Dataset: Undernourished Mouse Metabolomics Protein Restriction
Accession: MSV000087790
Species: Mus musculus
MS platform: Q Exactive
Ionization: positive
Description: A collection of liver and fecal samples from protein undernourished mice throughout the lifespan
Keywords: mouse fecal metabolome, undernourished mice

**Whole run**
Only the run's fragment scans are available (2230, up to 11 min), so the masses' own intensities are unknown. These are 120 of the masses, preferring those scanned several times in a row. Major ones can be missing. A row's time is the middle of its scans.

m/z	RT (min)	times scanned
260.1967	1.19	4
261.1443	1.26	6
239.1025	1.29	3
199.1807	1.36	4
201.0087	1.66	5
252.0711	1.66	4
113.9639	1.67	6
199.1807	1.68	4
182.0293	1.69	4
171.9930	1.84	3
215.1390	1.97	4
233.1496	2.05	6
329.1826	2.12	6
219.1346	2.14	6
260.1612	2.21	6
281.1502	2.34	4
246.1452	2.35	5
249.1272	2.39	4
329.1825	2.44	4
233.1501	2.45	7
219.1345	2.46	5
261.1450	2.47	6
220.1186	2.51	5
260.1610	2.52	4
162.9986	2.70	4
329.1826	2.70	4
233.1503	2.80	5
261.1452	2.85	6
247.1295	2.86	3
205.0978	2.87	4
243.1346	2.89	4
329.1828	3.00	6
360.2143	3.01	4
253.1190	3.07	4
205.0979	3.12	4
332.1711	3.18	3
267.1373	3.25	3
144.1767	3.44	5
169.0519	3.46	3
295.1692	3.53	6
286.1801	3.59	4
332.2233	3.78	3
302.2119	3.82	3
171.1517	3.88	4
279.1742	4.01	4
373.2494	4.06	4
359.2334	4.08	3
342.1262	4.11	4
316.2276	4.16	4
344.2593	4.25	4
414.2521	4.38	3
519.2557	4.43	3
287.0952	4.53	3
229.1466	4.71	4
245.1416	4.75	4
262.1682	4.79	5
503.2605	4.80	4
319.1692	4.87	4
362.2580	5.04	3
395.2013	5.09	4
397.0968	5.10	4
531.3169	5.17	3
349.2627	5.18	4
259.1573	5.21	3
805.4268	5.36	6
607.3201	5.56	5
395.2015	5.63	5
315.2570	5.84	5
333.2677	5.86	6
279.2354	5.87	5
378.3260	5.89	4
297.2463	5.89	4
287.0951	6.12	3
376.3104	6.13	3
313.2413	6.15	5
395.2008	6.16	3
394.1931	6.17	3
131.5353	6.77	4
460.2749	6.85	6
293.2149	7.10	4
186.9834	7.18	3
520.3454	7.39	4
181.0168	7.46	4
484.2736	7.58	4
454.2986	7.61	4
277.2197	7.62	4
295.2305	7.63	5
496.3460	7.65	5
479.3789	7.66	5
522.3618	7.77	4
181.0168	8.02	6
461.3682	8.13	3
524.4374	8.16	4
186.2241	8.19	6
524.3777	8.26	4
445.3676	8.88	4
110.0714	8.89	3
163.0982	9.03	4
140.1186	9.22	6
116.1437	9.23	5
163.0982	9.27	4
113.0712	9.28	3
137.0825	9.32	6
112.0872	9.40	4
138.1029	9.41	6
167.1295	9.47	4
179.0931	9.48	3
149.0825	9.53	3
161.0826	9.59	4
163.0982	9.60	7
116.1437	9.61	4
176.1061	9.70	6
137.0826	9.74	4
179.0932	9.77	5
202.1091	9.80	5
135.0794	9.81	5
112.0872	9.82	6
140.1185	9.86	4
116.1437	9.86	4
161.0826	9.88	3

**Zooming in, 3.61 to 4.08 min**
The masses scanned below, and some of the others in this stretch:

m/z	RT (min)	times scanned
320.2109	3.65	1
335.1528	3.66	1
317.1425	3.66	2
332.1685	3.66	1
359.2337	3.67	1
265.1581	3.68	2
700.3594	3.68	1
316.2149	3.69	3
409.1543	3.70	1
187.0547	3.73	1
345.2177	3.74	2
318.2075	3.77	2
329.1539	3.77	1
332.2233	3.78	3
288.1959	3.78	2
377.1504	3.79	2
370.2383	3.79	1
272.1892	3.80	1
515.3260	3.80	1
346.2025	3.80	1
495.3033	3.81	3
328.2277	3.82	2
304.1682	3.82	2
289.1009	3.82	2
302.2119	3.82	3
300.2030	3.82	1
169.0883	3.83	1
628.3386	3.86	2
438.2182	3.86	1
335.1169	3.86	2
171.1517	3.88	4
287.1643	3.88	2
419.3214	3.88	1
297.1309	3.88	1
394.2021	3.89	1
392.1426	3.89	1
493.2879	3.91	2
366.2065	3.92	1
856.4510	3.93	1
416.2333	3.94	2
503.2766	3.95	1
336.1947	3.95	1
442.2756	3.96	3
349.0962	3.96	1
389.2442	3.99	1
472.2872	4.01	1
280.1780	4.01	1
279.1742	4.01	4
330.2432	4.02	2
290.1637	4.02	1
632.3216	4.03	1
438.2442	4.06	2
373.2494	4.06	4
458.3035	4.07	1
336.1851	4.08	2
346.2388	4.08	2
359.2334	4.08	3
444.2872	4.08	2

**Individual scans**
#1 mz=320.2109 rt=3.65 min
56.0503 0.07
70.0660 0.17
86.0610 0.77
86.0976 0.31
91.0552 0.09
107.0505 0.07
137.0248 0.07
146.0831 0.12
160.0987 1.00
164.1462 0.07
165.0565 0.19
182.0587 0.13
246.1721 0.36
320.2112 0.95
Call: Small ions: 86.0976 C5H12N+, 86.0610 C4H8NO+, 70.0660 C4H8N+, 56.0503 C3H6N+. Often a marker: 86.0976 (leucine or isoleucine immonium), 70.0660 (proline immonium); isomers are possible.

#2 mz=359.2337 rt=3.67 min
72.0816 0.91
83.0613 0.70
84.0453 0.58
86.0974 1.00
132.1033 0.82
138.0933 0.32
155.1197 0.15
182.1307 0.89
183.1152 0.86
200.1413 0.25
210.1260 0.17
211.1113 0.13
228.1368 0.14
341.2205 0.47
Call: Ion C16H31N4O5+, likely [M+H]+ of C16H30N4O5; structure open.
Peak assignments:
72.0816: C4H10N+
83.0613: C4H7N2+
84.0453: C4H6NO+
86.0974: C5H12N+
132.1033: C6H14NO2+
183.1152: C14H15+
210.1260: C15H16N+
341.2205: C16H29N4O4+ (loss of H2O)
Chance of each structure for C16H30N4O5 [M+H]+:
Gln-Val-Leu, CC(C)CC(NC(=O)C(NC(=O)C(N)CCC(N)=O)C(C)C)C(=O)O: 0.16
none of these: 0.84

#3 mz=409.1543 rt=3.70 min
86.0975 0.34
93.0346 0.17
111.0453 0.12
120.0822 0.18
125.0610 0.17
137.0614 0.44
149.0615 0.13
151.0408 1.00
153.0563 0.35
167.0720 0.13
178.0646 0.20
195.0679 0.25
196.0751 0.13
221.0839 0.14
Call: Tentative formulas, best first: C18H25N4O5S+, score 0.09. Small ions: 125.0610 C7H9O2+, 111.0453 C6H7O2+, 86.0975 C5H12N+. Often a marker: 86.0975 (leucine or isoleucine immonium); isomers are possible.

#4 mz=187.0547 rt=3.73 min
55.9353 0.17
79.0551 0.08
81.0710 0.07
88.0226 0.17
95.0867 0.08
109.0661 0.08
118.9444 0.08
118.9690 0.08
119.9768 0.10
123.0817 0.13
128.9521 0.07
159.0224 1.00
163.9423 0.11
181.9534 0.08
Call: Tentative formulas, best first: C7H11N2O2S+, score 0.15. Neutral losses: C2H4 to 159.0224. Small ions: 123.0817 C8H11O+, 109.0661 C7H9O+, 95.0867 C7H11+, 81.0710 C6H9+, 79.0551 C6H7+.

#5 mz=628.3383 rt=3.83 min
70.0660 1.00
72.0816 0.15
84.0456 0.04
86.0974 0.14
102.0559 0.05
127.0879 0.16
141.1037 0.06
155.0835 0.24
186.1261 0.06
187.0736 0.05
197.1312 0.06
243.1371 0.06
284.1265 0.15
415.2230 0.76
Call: Ion C27H46N7O10+, likely [M+H]+ of C27H45N7O10; structure open. This scan alone may not settle the call.
Peak assignments:
70.0660: C4H8N+
72.0816: C4H10N+
84.0456: C4H6NO+
86.0974: C5H12N+
102.0559: C4H8NO2+
127.0879: C6H11N2O+
141.1037: C7H13N2O+
186.1261: C13H16N+
197.1312: C15H17+

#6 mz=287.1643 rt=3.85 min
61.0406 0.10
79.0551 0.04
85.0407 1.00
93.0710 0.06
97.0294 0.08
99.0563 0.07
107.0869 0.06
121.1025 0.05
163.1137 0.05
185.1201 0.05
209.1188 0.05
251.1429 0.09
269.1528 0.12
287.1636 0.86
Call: Neutral losses: H2O to 269.1528. Small ions: 107.0869 C8H11+, 99.0563 C4H7N2O+, 93.0710 C7H9+, 85.0407 C3H5N2O+.

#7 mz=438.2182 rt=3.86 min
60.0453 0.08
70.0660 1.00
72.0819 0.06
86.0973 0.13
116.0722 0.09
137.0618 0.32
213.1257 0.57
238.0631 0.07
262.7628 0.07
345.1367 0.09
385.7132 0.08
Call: Small ions: 116.0722 C5H10NO2+, 86.0973 C5H12N+, 72.0819 C4H10N+, 70.0660 C4H8N+, 60.0453 C2H6NO+. Often a marker: 70.0660 (proline immonium); isomers are possible.

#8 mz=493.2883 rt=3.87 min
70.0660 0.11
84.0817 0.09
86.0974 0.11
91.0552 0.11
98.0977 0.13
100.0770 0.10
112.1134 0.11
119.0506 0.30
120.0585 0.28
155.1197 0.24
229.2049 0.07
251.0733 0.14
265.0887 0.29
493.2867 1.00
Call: Small ions: 112.1134 C7H14N+, 100.0770 C5H10NO+, 98.0977 C6H12N+, 86.0974 C5H12N+, 84.0817 C5H10N+, 70.0660 C4H8N+. Often a marker: 86.0974 (leucine or isoleucine immonium), 84.0817 (lysine or pipecolate immonium), 70.0660 (proline immonium); isomers are possible.

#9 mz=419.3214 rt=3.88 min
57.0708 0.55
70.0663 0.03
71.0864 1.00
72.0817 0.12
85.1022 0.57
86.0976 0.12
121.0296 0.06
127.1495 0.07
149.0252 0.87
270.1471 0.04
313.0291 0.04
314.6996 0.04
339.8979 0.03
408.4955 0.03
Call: Small ions: 127.1495 C9H19+, 86.0976 C5H12N+, 85.1022 C6H13+, 72.0817 C4H10N+, 71.0864 C5H11+, 57.0708 C4H9+.

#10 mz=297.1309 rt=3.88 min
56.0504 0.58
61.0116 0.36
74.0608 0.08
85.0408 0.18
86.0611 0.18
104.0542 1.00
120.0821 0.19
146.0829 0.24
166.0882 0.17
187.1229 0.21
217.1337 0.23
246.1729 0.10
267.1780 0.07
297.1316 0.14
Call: Small ions: 86.0611 C4H8NO+, 85.0408 C3H5N2O+, 74.0608 C3H8NO+, 56.0504 C3H6N+.

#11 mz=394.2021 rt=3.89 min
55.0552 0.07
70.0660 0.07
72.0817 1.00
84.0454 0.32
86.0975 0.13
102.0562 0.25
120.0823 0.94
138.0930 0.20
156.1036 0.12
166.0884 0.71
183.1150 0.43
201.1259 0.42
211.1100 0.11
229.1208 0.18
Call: [M+H]+ of C19H27N3O6; probably Glu-Val-Phe, CC(C)C(NC(=O)C(N)CCC(=O)O)C(=O)NC(Cc1ccccc1)C(=O)O or a near isomer.
Peak assignments:
55.0552: C4H7+
70.0660: C4H8N+
72.0817: C4H10N+
84.0454: C4H6NO+
86.0975: C5H12N+
102.0562: C4H8NO2+
120.0823: C8H10N+
138.0930: C8H12NO+
156.1036: C8H14NO2+

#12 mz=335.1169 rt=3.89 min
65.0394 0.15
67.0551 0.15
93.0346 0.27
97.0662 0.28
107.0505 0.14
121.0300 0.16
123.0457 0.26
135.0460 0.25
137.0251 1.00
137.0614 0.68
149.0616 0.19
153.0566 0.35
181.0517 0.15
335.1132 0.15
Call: Tentative composition C14H23O7S+. Another ion of the same compound would help confirm this.
Peak assignments:
65.0394: C5H5+
67.0551: C5H7+
93.0346: C6H5O+
97.0662: C6H9O+
107.0505: C7H7O+
121.0300: C7H5O2+
123.0457: C7H7O2+
135.0460: C5H11O2S+
149.0616: C6H13O2S+ (loss of C8H10O5)
153.0566: C5H13O3S+ (loss of C9H10O4)
181.0517: C6H13O4S+ (loss of C8H10O3)
335.1132: C14H23O7S+ (precursor)

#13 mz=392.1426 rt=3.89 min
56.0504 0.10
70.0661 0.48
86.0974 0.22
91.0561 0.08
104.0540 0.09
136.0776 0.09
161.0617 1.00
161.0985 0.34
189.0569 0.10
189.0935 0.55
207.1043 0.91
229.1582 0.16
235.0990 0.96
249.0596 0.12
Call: Tentative composition C16H26NO8S+.
Peak assignments:
91.0561: C4H11S+
161.0617: C7H13O2S+
161.0985: C8H17OS+
189.0569: C8H13O3S+
189.0935: C9H17O2S+
207.1043: C9H19O3S+ (loss of C7H7NO5)

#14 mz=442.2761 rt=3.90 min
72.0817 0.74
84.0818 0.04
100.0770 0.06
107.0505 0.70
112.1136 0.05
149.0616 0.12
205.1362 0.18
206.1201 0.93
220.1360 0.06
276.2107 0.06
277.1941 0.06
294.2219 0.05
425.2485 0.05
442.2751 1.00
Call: Ion C25H36N3O4+, likely [M+H]+ of C25H35N3O4; structure open. Likely class: Phenols.
Peak assignments:
72.0817: C4H10N+
84.0818: C5H10N+
100.0770: C5H10NO+
107.0505: C7H7O+
112.1136: C7H14N+
277.1941: C21H25+ (loss of C4H11N3O4)
294.2219: C21H28N+ (loss of C4H8N2O4)
442.2751: C25H36N3O4+ (precursor)
Chance of each structure for C25H35N3O4 [M+H]+:
NCCCCN(CCCNC(=O)CCc1ccc(O)cc1)C(=O)CCc1ccc(O)cc1 (in silico): 0.17
O=C(CCc1ccc(O)cc1)NCCCCNCCCNC(=O)CCc1ccc(O)cc1 (in silico): 0.03
none of these: 0.80

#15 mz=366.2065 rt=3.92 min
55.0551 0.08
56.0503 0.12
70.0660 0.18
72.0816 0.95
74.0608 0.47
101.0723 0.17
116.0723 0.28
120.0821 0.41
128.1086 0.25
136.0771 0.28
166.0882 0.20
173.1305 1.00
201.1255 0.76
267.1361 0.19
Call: Tentative composition C18H28N3O5+. Likely class: Polypeptides. This scan alone may not settle the call.
Peak assignments:
55.0551: C4H7+
56.0503: C3H6N+
70.0660: C4H8N+
72.0816: C4H10N+
74.0608: C3H8NO+
101.0723: C4H9N2O+
120.0821: C8H10N+
128.1086: C7H14NO+
136.0771: C8H10NO+

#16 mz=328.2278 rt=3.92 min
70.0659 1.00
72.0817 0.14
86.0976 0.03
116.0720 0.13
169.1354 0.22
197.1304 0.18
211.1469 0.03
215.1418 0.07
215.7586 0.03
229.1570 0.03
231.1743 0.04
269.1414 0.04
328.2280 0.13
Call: Tentative formulas, best first: C21H30NO2+, score 0.79. The first would be C21H29NO2 as [M+H]+. If C21H30NO2+: fragments: 215.1418 C15H19O+, 116.0720 C5H10NO2+, 72.0817 C4H10N+, 70.0659 C4H8N+.

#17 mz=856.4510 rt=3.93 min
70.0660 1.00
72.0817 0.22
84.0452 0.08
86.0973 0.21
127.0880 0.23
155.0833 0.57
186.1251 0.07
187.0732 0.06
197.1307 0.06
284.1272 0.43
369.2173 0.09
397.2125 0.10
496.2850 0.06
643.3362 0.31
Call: Ion C37H62N9O14+, likely [M+H]+ of C37H61N9O14; structure open. This scan alone may not settle the call.
Peak assignments:
70.0660: C4H8N+
72.0817: C4H10N+
84.0452: C4H6NO+
86.0973: C5H12N+
127.0880: C6H11N2O+
197.1307: C15H17+

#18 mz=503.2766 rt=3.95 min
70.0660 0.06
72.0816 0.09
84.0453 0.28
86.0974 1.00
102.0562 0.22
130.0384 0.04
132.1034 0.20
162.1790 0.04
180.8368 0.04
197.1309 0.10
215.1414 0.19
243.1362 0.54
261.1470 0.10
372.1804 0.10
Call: [M+H]+ of C22H38N4O9; a weak lead is CC(C)CC(N)C(=O)NC(CCC(=O)O)C(=O)NC(CCC(=O)O)C(=O)NC(CC(C)C)C(=O)O or something close to it. Likely class: Polypeptides.
Peak assignments:
70.0660: C4H8N+
72.0816: C4H10N+
84.0453: C4H6NO+
86.0974: C5H12N+
102.0562: C4H8NO2+
132.1034: C6H14NO2+
197.1309: C15H17+
Chance of each structure for C22H38N4O9 [M+H]+:
CC(C)CC(N)C(=O)NC(CCC(=O)O)C(=O)NC(CCC(=O)O)C(=O)NC(CC(C)C)C(=O)O: 0.34
none of these: 0.66

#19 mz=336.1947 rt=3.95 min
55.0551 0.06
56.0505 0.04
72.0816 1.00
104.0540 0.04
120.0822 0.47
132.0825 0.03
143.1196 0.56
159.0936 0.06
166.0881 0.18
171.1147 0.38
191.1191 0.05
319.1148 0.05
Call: Ion C17H26N3O4+, likely [M+H]+ of C17H25N3O4; structure open. Likely class: Polypeptides. This scan alone may not settle the call.
Peak assignments:
55.0551: C4H7+
72.0816: C4H10N+
120.0822: C8H10N+
143.1196: C7H15N2O+ (loss of C10H11NO3)
191.1191: C11H15N2O+ (loss of C6H11NO3)
Chance of each structure for C17H25N3O4 [M+H]+:
Ala-Val-Phe, CC(N)C(=O)NC(C(=O)NC(Cc1ccccc1)C(=O)O)C(C)C: 0.21
Val-Ala-Phe, CC(NC(=O)C(N)C(C)C)C(=O)NC(Cc1ccccc1)C(=O)O: 0.19
none of these: 0.60

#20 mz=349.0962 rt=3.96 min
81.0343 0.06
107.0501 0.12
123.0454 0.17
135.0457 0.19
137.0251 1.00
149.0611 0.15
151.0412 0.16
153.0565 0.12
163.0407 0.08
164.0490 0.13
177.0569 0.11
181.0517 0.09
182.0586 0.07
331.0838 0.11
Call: Ion C17H17O8+, likely [M+H]+ of C17H16O8; structure open. Some main peaks are unassigned, so the spectrum may be mixed.

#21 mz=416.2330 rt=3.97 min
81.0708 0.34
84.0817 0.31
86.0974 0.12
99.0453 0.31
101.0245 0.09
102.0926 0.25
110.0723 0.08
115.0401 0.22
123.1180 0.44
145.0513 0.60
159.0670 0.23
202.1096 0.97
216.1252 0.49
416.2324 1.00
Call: Ion C20H34NO8+, likely [M+H]+ of C20H33NO8; structure open.
Peak assignments:
81.0708: C6H9+
84.0817: C5H10N+
86.0974: C5H12N+
99.0453: C5H7O2+
101.0245: C4H5O3+
102.0926: C5H12NO+
115.0401: C5H7O3+
123.1180: C9H15+
216.1252: C10H18NO4+
416.2324: C20H34NO8+ (precursor)
Chance of each structure for C20H33NO8 [M+H]+:
COC(=O)CCC(=O)OC1CC(C)(C)N(CCOC(=O)CCC(=O)O)C(C)(C)C1 (in silico): 0.21
none of these: 0.79

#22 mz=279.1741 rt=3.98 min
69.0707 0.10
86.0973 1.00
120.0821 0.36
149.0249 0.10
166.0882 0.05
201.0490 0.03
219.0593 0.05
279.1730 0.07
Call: Tentative formulas, best first: C12H27N2O3S+, score 0.84. The first would be C12H26N2O3S as [M+H]+. If C12H27N2O3S+: fragments: 166.0882 C6H16NO2S+, 120.0821 C8H10N+, 86.0973 C5H12N+, 69.0707 C5H9+.

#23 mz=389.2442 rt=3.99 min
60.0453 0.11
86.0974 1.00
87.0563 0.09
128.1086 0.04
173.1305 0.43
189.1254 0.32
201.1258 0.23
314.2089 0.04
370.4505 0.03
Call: Ion C17H33N4O6+, likely [M+H]+ of C17H32N4O6; structure open. Likely class: Polypeptides.
Peak assignments:
60.0453: C2H6NO+
86.0974: C5H12N+
87.0563: C3H7N2O+
128.1086: C7H14NO+
314.2089: C15H28N3O4+ (loss of C2H5NO2)

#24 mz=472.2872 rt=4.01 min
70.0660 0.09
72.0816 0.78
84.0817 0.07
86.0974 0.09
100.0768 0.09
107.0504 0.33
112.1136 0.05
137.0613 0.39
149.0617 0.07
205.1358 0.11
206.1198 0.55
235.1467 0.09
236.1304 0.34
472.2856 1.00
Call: Small ions: 112.1136 C7H14N+, 86.0974 C5H12N+, 84.0817 C5H10N+, 72.0816 C4H10N+, 70.0660 C4H8N+.

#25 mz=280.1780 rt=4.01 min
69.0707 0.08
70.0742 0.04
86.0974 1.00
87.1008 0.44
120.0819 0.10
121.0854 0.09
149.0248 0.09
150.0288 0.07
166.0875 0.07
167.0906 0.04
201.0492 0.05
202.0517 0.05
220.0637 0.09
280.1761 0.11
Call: Small ions: 86.0974 C5H12N+, 69.0707 C5H9+. Often a marker: 86.0974 (leucine or isoleucine immonium); isomers are possible.

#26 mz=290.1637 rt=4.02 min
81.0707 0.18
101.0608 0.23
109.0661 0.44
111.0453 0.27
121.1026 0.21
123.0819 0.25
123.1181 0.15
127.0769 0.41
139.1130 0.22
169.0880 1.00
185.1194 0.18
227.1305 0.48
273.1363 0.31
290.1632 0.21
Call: Neutral losses: NH3 to 273.1363. Small ions: 139.1130 C9H15O+, 127.0769 C7H11O2+, 123.1181 C9H15+, 123.0819 C8H11O+, 121.1026 C9H13+, 111.0453 C6H7O2+, 109.0661 C7H9O+, 81.0707 C6H9+.

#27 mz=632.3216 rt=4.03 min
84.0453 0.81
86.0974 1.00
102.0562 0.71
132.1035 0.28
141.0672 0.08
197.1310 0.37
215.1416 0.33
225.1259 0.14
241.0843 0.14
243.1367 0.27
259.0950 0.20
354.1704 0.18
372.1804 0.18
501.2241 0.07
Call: Ion C27H46N5O12+, likely [M+H]+ of C27H45N5O12; structure open. This scan alone may not settle the call.
Peak assignments:
84.0453: C4H6NO+
86.0974: C5H12N+
102.0562: C4H8NO2+
132.1035: C6H14NO2+
141.0672: C6H9N2O2+
197.1310: C15H17+
372.1804: C16H26N3O7+

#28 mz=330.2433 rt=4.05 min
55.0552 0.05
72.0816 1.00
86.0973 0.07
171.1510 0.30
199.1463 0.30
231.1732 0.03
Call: Tentative formulas, best first: C21H32NO2+, score 0.75. The first would be C21H31NO2 as [M+H]+. If C21H32NO2+: assigned product ions: 199.1463 C15H19+, 86.0973 C5H12N+, 72.0816 C4H10N+, 55.0552 C4H7+.

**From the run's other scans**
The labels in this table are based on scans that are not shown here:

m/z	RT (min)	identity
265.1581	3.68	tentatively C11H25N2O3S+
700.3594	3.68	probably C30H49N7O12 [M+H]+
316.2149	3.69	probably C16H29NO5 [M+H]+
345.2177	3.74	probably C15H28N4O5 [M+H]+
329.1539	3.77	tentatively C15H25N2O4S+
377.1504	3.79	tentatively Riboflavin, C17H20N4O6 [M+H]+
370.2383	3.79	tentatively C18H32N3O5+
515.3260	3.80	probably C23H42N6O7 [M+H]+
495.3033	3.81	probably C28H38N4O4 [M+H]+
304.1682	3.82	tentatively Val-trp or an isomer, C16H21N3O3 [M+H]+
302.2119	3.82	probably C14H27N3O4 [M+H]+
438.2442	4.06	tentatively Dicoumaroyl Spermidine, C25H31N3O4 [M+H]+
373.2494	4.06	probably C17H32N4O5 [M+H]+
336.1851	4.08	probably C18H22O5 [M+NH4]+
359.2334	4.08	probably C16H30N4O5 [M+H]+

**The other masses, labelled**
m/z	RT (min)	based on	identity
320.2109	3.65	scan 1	unassigned
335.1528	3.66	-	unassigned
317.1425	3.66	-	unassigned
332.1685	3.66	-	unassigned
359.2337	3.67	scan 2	probably C16H30N4O5 [M+H]+
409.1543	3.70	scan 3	unassigned
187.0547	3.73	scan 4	unassigned
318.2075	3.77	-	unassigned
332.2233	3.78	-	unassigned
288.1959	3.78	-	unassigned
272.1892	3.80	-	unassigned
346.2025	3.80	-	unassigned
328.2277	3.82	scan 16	unassigned
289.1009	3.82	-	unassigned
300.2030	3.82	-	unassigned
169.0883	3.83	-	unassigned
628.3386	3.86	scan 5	probably C27H45N7O10 [M+H]+
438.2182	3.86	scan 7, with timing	probably [M+Na]+ of the molecule that gives 416.2333 (C20H33NO8)
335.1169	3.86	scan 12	tentatively C14H23O7S+
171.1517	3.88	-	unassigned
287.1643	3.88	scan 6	unassigned
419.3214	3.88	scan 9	unassigned
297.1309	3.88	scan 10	unassigned
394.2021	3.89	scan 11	likely Glu-Val-Phe or an isomer, C19H27N3O6 [M+H]+
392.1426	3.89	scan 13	tentatively C16H26NO8S+
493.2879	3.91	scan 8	unassigned
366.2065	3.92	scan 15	tentatively C18H28N3O5+
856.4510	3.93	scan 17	probably C37H61N9O14 [M+H]+
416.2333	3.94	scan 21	probably C20H33NO8 [M+H]+
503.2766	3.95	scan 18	tentatively CC(C)CC(N)C(=O)NC(CCC(=O)O)C(=O)NC(CCC(=O)O)C(=O)NC(CC(C)C)C(=O)O or an isomer, C22H38N4O9 [M+H]+
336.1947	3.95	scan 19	probably C17H25N3O4 [M+H]+
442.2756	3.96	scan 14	probably C25H35N3O4 [M+H]+
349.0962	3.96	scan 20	probably C17H16O8 [M+H]+ (the spectrum may be mixed)
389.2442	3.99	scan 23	probably C17H32N4O6 [M+H]+
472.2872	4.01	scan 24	unassigned
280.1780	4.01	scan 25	unassigned
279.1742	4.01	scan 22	unassigned
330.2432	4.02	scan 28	unassigned
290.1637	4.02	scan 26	unassigned
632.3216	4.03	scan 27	probably C27H45N5O12 [M+H]+
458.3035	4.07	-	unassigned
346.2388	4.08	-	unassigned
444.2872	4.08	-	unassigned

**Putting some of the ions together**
- At 3.94 min, 2 masses probably come from one molecule, C20H33NO8: 416.2333 [M+H]+ and 438.2182 [M+Na]+.